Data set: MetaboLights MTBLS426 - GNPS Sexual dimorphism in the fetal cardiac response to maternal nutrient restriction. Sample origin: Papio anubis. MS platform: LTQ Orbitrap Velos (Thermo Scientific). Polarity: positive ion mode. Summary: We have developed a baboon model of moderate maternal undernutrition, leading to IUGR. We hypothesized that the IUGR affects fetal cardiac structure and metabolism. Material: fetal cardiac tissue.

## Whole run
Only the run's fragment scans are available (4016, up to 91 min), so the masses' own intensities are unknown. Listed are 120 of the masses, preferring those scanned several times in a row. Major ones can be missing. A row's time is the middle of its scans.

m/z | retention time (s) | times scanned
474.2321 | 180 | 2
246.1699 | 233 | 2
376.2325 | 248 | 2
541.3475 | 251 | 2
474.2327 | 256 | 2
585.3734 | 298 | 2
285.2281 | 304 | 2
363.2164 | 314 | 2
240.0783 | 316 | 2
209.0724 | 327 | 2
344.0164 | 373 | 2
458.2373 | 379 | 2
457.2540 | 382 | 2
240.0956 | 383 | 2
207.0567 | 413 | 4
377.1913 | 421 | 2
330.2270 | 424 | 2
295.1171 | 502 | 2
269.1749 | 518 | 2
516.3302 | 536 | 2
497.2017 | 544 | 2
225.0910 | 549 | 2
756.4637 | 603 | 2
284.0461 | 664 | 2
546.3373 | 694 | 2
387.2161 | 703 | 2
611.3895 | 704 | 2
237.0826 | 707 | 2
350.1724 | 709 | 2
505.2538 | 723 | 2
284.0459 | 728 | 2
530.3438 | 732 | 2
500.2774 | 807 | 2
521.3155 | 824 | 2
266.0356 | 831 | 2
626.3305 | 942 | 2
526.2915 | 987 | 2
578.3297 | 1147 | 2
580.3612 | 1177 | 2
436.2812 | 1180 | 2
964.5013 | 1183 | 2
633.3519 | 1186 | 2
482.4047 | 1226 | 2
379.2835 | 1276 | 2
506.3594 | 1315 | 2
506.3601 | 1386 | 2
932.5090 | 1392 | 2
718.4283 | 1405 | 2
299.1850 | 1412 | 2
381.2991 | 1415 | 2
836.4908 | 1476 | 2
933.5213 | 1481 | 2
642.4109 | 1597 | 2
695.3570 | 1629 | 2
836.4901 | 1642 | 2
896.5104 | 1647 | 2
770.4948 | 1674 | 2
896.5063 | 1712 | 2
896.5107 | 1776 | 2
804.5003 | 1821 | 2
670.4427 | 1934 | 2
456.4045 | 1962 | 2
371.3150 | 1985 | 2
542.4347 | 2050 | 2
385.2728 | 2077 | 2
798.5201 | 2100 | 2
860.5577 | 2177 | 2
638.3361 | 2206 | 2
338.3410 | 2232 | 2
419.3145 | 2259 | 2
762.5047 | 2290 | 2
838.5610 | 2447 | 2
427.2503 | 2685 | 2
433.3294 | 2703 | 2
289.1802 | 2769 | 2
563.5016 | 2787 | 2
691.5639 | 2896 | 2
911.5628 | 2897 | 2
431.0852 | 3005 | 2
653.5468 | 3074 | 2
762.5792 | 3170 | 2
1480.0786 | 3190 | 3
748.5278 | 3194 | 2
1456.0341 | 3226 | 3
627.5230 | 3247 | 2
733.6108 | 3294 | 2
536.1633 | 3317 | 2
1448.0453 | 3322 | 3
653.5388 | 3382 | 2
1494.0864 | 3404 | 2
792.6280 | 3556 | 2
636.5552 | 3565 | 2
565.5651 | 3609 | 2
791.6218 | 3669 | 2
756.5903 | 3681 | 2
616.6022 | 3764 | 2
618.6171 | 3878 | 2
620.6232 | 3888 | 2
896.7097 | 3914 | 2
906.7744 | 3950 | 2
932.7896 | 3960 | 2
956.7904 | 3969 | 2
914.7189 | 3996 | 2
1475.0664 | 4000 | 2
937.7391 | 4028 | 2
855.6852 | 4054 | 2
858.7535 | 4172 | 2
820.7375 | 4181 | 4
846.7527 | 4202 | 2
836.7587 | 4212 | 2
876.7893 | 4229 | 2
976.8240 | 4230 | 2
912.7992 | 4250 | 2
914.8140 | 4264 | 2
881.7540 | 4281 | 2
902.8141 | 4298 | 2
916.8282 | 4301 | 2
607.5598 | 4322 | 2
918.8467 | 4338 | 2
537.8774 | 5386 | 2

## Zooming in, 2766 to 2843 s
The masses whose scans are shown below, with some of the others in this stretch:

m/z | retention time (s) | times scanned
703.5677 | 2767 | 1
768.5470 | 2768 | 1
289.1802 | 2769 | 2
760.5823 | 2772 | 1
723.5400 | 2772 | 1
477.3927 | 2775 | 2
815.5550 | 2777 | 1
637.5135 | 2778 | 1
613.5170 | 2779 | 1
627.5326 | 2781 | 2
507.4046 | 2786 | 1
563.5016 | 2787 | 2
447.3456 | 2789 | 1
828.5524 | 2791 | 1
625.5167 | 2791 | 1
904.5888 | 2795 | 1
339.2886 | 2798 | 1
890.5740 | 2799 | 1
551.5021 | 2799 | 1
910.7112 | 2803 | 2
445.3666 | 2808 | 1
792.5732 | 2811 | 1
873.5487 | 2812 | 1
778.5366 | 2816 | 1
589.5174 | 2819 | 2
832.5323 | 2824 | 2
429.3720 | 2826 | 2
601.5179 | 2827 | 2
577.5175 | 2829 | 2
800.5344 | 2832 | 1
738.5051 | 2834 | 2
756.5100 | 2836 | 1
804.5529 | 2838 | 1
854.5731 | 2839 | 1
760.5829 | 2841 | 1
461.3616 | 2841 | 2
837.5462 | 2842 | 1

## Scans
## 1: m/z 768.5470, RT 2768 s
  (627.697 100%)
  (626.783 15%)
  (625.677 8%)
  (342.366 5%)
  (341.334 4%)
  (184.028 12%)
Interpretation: Best ion formula, uncertain: C43H77NO8P+. What was isolated is the M+2 isotope of that ion.

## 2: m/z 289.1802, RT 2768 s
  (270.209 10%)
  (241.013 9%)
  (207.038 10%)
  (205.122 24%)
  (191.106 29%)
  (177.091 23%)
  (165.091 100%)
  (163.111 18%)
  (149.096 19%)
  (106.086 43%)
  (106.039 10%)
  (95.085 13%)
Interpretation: Small ions: 95.085 C7H11+. No confident formula. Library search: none.

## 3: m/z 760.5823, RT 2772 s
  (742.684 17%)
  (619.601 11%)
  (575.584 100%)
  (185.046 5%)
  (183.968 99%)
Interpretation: Best ion formula, uncertain: C42H83NO8P+. A better scan would help confirm this. Some main peaks are unassigned, so the spectrum may be mixed.

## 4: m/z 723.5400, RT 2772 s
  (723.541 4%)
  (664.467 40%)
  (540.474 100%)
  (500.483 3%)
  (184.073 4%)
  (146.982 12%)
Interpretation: [M+Na]+ of SM 34:2;O2, C39H77N2O6P. (p = 0.99).
Peak formulas, by exact mass: 146.982 C2H5NaO4P+; 664.467 C36H68NNaO6P+; 723.541 C39H77N2NaO6P+ (precursor)

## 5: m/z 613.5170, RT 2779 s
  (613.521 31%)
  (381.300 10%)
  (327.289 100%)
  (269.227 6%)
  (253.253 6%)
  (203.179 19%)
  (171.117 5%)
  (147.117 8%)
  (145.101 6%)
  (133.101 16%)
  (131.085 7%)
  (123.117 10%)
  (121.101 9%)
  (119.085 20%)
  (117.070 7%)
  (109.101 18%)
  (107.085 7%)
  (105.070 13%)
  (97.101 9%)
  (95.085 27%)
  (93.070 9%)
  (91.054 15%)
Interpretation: Best ion formula, uncertain: C40H69O4+.
Peak formulas, by exact mass: 91.054 C7H7+; 93.070 C7H9+; 95.085 C7H11+; 97.101 C7H13+; 105.070 C8H9+; 107.085 C8H11+; 109.101 C8H13+; 117.070 C9H9+; 119.085 C9H11+; 121.101 C9H13+; 123.117 C9H15+; 131.085 C10H11+; 133.101 C10H13+; 145.101 C11H13+; 147.117 C11H15+; 171.117 C13H15+; 203.179 C15H23+; 253.253 C17H33O+; 269.227 C20H29+; 327.289 C20H39O3+; 381.300 C23H41O4+; 613.521 C40H69O4+ (precursor)

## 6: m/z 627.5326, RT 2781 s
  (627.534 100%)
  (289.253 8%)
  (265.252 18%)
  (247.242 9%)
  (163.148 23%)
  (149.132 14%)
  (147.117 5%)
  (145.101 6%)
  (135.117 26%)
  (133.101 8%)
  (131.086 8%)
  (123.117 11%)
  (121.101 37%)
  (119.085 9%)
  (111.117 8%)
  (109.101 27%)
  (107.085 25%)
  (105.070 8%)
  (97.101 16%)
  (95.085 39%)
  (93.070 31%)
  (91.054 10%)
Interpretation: Likely formula C41H72O5 ([M+H-H2O]+, ion C41H71O4+). (p = 0.99). Likely class: Glycerolipids.
Peak formulas, by exact mass: 91.054 C7H7+; 93.070 C7H9+; 95.085 C7H11+; 97.101 C7H13+; 105.070 C8H9+; 107.085 C8H11+; 109.101 C8H13+; 111.117 C8H15+; 119.085 C9H11+; 121.101 C9H13+; 123.117 C9H15+; 131.086 C10H11+; 133.101 C10H13+; 135.117 C10H15+; 145.101 C11H13+; 147.117 C11H15+; 149.132 C11H17+; 163.148 C12H19+; 247.242 C18H31+; 265.252 C18H33O+; 289.253 C20H33O+; 627.534 C41H71O4+ (precursor)

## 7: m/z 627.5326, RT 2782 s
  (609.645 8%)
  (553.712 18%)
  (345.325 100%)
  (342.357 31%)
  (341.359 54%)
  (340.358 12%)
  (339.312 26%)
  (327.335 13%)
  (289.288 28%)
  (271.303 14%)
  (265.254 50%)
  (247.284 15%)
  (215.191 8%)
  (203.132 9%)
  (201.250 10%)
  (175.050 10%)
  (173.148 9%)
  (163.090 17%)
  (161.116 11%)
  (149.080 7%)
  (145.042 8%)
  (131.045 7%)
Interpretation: Best ion formula, uncertain: C41H71O4+. Some main peaks are unassigned, so the spectrum may be mixed.

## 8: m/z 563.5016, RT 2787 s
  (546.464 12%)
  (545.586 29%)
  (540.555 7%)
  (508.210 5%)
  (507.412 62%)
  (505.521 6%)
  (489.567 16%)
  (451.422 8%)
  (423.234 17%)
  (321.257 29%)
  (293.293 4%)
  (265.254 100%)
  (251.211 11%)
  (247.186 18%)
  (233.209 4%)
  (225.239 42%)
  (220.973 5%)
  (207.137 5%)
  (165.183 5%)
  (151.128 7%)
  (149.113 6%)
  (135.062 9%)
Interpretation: Best ion formula, uncertain: C36H67O4+. Some main peaks are unassigned, so the spectrum may be mixed.

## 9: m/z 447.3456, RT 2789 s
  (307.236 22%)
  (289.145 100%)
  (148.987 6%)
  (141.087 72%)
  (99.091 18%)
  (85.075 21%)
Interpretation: Best ion formula, uncertain: C28H47O4+. A better scan would help confirm this. Some main peaks are unassigned, so the spectrum may be mixed.

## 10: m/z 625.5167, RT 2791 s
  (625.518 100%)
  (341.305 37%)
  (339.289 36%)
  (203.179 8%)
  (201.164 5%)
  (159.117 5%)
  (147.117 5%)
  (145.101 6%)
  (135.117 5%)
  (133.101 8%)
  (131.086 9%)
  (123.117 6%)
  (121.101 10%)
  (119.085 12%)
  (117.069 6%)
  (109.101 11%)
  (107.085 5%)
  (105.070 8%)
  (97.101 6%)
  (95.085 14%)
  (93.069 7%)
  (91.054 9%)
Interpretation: Likely formula C41H70O5 ([M+H-H2O]+, ion C41H69O4+). (p = 0.94). Likely class: Glycerolipids.
Peak formulas, by exact mass: 91.054 C7H7+; 93.069 C7H9+; 95.085 C7H11+; 97.101 C7H13+; 105.070 C8H9+; 107.085 C8H11+; 109.101 C8H13+; 117.069 C9H9+; 119.085 C9H11+; 121.101 C9H13+; 123.117 C9H15+; 131.086 C10H11+; 133.101 C10H13+; 135.117 C10H15+; 145.101 C11H13+; 147.117 C11H15+; 159.117 C12H15+; 201.164 C15H21+; 203.179 C15H23+; 339.289 C21H39O3+; 341.305 C21H41O3+; 625.518 C41H69O4+ (precursor)

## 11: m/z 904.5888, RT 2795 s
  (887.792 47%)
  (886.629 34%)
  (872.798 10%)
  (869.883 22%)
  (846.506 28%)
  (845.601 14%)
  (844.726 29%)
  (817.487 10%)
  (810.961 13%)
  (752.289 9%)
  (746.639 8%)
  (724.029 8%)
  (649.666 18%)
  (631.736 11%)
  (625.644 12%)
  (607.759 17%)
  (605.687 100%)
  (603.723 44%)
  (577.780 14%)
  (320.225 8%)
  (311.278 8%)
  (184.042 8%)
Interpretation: Best ion formula, uncertain: C47H87NO13P+. Some main peaks are unassigned, so the spectrum may be mixed.

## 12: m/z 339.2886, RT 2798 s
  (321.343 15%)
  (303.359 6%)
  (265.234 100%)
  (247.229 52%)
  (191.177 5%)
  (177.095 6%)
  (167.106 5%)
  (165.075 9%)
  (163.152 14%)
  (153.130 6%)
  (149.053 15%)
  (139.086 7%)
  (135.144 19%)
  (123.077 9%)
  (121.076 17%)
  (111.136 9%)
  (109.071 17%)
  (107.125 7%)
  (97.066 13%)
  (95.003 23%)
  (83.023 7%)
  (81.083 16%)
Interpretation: Best ion formula, uncertain: C21H39O3+. A better scan would help confirm this. Some main peaks are unassigned, so the spectrum may be mixed.

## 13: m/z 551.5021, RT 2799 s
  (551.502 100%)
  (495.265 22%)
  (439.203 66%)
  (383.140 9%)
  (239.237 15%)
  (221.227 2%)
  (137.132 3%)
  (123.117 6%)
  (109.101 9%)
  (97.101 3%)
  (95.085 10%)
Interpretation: Best ion formula, uncertain: C35H67O4+. A better scan would help confirm this.

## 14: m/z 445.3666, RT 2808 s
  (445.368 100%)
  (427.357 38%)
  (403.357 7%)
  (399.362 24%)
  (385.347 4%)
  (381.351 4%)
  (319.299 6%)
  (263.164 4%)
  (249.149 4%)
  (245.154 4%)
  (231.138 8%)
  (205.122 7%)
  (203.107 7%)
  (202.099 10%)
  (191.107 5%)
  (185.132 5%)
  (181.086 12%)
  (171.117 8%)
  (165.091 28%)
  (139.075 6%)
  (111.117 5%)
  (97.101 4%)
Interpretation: The ion is C29H49O3+. (p = 0.99).
Peak formulas, by exact mass: 97.101 C7H13+; 111.117 C8H15+; 139.075 C8H11O2+; 165.091 C10H13O2+; 171.117 C13H15+; 181.086 C10H13O3+; 185.132 C14H17+; 191.107 C12H15O2+; 202.099 C13H14O2+•; 203.107 C13H15O2+; 205.122 C13H17O2+; 231.138 C15H19O2+; 245.154 C16H21O2+; 249.149 C15H21O3+; 263.164 C16H23O3+; 319.299 C22H39O+; 381.351 C28H45+; 385.347 C27H45O+; 399.362 C28H47O+; 403.357 C27H47O2+; 427.357 C29H47O2+; 445.368 C29H49O3+ (precursor)

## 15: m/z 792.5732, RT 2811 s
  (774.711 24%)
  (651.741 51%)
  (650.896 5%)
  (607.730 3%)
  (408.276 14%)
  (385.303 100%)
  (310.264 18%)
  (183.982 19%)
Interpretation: Best ion formula, uncertain: C42H83NO10P+. (p = 0.72). Likely class: Glycerophospholipids.
Peak formulas, by exact mass: 408.276 C23H38NO5+

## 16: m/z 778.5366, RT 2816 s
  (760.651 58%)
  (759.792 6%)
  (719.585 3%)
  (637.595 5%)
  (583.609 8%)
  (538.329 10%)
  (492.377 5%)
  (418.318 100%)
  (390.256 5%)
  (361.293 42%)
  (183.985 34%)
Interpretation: Best ion formula, uncertain: C44H77NO8P+.

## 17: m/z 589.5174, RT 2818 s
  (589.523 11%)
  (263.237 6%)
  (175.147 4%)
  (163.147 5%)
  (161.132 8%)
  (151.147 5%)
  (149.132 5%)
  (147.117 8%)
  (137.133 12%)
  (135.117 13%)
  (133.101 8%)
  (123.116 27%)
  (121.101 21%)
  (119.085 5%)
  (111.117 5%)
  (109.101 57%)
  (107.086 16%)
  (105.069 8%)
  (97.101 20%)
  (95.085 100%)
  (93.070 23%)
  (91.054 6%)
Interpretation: Best ion formula, uncertain: C38H69O4+.
Peak formulas, by exact mass: 91.054 C7H7+; 93.070 C7H9+; 95.085 C7H11+; 97.101 C7H13+; 105.069 C8H9+; 107.086 C8H11+; 109.101 C8H13+; 111.117 C8H15+; 119.085 C9H11+; 121.101 C9H13+; 123.116 C9H15+; 133.101 C10H13+; 135.117 C10H15+; 137.133 C10H17+; 147.117 C11H15+; 149.132 C11H17+; 151.147 C11H19+; 161.132 C12H17+; 163.147 C12H19+; 175.147 C13H19+; 263.237 C18H31O+; 589.523 C38H69O4+ (precursor)

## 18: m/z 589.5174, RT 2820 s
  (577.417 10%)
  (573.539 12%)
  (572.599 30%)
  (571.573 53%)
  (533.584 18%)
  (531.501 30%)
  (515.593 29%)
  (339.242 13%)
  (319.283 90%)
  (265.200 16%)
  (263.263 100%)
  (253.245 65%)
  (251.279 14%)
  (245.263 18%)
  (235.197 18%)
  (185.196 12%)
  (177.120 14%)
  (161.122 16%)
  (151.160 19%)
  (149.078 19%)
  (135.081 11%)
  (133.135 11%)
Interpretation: The ion is C38H69O4+. A better scan would help confirm this. Some main peaks are unassigned, so the spectrum may be mixed.

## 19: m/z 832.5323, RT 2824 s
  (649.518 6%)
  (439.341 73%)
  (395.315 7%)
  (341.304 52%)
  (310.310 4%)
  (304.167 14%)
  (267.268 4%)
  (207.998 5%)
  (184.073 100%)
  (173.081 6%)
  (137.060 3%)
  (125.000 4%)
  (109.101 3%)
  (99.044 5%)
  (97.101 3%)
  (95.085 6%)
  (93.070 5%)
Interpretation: Small ions: 95.085 C7H11+, 93.070 C7H9+. No confident formula. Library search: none.

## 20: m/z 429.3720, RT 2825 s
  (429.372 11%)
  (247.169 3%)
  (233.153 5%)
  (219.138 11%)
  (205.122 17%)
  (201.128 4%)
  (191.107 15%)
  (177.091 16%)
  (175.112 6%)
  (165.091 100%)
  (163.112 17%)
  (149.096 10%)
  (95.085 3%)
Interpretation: The ion is C29H49O2+. (p = 0.99). Likely class: Prenol lipids.
Peak formulas, by exact mass: 149.096 C10H13O+; 163.112 C11H15O+; 165.091 C10H13O2+; 175.112 C12H15O+; 177.091 C11H13O2+; 191.107 C12H15O2+; 205.122 C13H17O2+; 219.138 C14H19O2+; 233.153 C15H21O2+; 429.372 C29H49O2+ (precursor)

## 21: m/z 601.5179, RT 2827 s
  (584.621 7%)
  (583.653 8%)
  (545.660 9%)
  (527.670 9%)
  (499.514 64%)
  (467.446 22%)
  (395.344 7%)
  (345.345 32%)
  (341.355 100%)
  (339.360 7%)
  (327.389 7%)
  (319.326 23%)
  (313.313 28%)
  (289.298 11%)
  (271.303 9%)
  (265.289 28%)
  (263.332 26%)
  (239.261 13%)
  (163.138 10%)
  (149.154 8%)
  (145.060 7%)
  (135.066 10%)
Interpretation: Best ion formula, uncertain: C39H69O4+. Some main peaks are unassigned, so the spectrum may be mixed.

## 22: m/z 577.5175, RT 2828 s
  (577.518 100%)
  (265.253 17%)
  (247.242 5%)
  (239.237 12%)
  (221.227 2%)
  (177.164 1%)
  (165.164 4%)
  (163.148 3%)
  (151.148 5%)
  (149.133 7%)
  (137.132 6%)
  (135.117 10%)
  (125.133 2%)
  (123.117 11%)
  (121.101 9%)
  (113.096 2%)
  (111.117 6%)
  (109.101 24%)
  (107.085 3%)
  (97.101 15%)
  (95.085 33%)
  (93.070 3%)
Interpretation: The ion is C37H69O4+. (p = 1.00). Likely class: Glycerolipids.
Peak formulas, by exact mass: 93.070 C7H9+; 95.085 C7H11+; 97.101 C7H13+; 107.085 C8H11+; 109.101 C8H13+; 111.117 C8H15+; 113.096 C7H13O+; 121.101 C9H13+; 123.117 C9H15+; 125.133 C9H17+; 135.117 C10H15+; 137.132 C10H17+; 149.133 C11H17+; 151.148 C11H19+; 163.148 C12H19+; 165.164 C12H21+; 221.227 C16H29+; 239.237 C16H31O+; 247.242 C18H31+; 265.253 C18H33O+; 577.518 C37H69O4+ (precursor)

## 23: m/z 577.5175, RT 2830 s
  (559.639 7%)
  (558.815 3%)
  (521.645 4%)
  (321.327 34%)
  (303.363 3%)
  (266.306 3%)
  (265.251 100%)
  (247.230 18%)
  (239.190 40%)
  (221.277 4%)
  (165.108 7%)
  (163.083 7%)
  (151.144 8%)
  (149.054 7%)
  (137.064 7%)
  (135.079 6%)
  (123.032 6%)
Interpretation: Likely formula C37H70O5 ([M+H-H2O]+, ion C37H69O4+). (p = 0.88). Likely class: Glycerolipids. A better scan would help confirm this.
Peak formulas, by exact mass: 265.251 C18H33O+

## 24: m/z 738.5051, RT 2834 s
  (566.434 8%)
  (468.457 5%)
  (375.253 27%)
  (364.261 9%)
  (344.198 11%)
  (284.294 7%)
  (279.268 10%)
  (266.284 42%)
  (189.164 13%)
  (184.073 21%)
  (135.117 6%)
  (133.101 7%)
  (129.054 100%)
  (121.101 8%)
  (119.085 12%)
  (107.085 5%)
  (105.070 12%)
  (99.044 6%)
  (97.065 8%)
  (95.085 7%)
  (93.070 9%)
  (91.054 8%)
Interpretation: The ion is C41H73NO8P+. (p = 0.99). Likely class: Glycerophospholipids.
Peak formulas, by exact mass: 91.054 C7H7+; 93.070 C7H9+; 95.085 C7H11+; 97.065 C6H9O+; 99.044 C5H7O2+; 105.070 C8H9+; 107.085 C8H11+; 119.085 C9H11+; 121.101 C9H13+; 129.054 C6H9O3+; 133.101 C10H13+; 135.117 C10H15+; 184.073 C5H15NO4P+; 189.164 C14H21+; 266.284 C18H36N+; 279.268 C19H35O+; 284.294 C18H38NO+; 344.198 C17H31NO4P+; 375.253 C23H35O4+; 468.457 C33H58N+; 566.434 C33H61NO4P+

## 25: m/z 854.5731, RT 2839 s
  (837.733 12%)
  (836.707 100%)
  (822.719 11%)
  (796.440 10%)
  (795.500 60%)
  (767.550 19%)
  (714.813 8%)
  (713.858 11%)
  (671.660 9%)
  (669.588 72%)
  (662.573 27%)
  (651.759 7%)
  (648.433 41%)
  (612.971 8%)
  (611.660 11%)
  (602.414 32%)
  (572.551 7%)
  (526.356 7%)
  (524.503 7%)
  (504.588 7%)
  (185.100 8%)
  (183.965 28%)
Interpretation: Best ion formula, uncertain: C43H85NO13P+. Another ion of the same compound would help confirm this.

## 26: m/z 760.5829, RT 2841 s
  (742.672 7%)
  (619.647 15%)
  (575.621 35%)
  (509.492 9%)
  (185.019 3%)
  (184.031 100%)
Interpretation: Likely the lipid PC 34:1 (C42H82NO8P, [M+H]+). (p = 0.82).
Peak formulas, by exact mass: 509.492 C33H65O3+

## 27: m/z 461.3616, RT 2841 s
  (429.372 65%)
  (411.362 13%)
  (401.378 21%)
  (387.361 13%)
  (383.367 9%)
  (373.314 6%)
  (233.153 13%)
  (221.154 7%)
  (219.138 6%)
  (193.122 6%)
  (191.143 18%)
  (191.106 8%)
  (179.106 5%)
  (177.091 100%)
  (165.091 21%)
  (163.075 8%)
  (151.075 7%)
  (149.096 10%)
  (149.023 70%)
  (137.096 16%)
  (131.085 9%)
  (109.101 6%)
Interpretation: Best ion formula, uncertain: C29H49O4+. (p = 0.83).
Peak formulas, by exact mass: 109.101 C8H13+; 131.085 C10H11+; 137.096 C9H13O+; 149.023 C8H5O3+; 149.096 C10H13O+; 151.075 C9H11O2+; 163.075 C10H11O2+; 165.091 C10H13O2+; 177.091 C11H13O2+; 179.106 C11H15O2+; 191.106 C12H15O2+; 191.143 C13H19O+; 193.122 C12H17O2+; 219.138 C14H19O2+; 221.154 C14H21O2+; 233.153 C15H21O2+; 383.367 C28H47+; 387.361 C27H47O+

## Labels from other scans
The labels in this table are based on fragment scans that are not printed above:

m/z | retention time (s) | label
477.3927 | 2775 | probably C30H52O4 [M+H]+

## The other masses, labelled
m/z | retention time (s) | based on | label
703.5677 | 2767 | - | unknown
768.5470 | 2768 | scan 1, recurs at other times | perhaps an isotope peak of C43H77NO8P+ (perhaps background, or a peak's tail)
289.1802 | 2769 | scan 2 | unknown
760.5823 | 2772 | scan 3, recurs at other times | tentatively C42H83NO8P+ (the spectrum may be mixed) (perhaps background, or a peak's tail)
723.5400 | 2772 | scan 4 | SM 34:2;O2, C39H77N2O6P [M+Na]+
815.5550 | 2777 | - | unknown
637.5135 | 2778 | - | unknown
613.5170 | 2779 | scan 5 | tentatively C40H69O4+
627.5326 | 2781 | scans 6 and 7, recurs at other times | probably C41H72O5 [M+H-H2O]+ (perhaps background, or a peak's tail)
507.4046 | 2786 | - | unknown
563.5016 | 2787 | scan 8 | tentatively C36H67O4+ (the spectrum may be mixed)
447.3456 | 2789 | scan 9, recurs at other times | tentatively C28H47O4+ (the spectrum may be mixed) (perhaps background, or a peak's tail)
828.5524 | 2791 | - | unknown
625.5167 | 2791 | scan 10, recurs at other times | probably C41H70O5 [M+H-H2O]+ (perhaps background, or a peak's tail)
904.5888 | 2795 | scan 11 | tentatively C47H87NO13P+ (the spectrum may be mixed)
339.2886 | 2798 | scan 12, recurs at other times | tentatively C21H39O3+ (the spectrum may be mixed) (perhaps background, or a peak's tail)
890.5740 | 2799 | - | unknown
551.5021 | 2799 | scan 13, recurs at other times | tentatively C35H67O4+ (perhaps background, or a peak's tail)
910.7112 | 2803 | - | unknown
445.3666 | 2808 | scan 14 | C29H49O3+
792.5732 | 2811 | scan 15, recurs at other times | tentatively C42H83NO10P+ (perhaps background, or a peak's tail)
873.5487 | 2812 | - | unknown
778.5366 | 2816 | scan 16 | tentatively C44H77NO8P+
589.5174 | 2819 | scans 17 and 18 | tentatively C38H69O4+
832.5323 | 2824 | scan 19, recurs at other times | unknown (perhaps background, or a peak's tail)
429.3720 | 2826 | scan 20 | C29H49O2+
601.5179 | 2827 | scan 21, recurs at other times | tentatively C39H69O4+ (the spectrum may be mixed) (perhaps background, or a peak's tail)
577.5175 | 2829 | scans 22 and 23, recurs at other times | probably C37H70O5 [M+H-H2O]+ (perhaps background, or a peak's tail)
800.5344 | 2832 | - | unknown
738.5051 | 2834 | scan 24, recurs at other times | C41H73NO8P+ (perhaps background, or a peak's tail)
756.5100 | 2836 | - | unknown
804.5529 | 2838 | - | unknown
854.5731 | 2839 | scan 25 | tentatively C43H85NO13P+
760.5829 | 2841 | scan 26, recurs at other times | likely PC 34:1, C42H82NO8P [M+H]+ (perhaps background, or a peak's tail)
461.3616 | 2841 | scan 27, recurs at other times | tentatively C29H49O4+ (perhaps background, or a peak's tail)
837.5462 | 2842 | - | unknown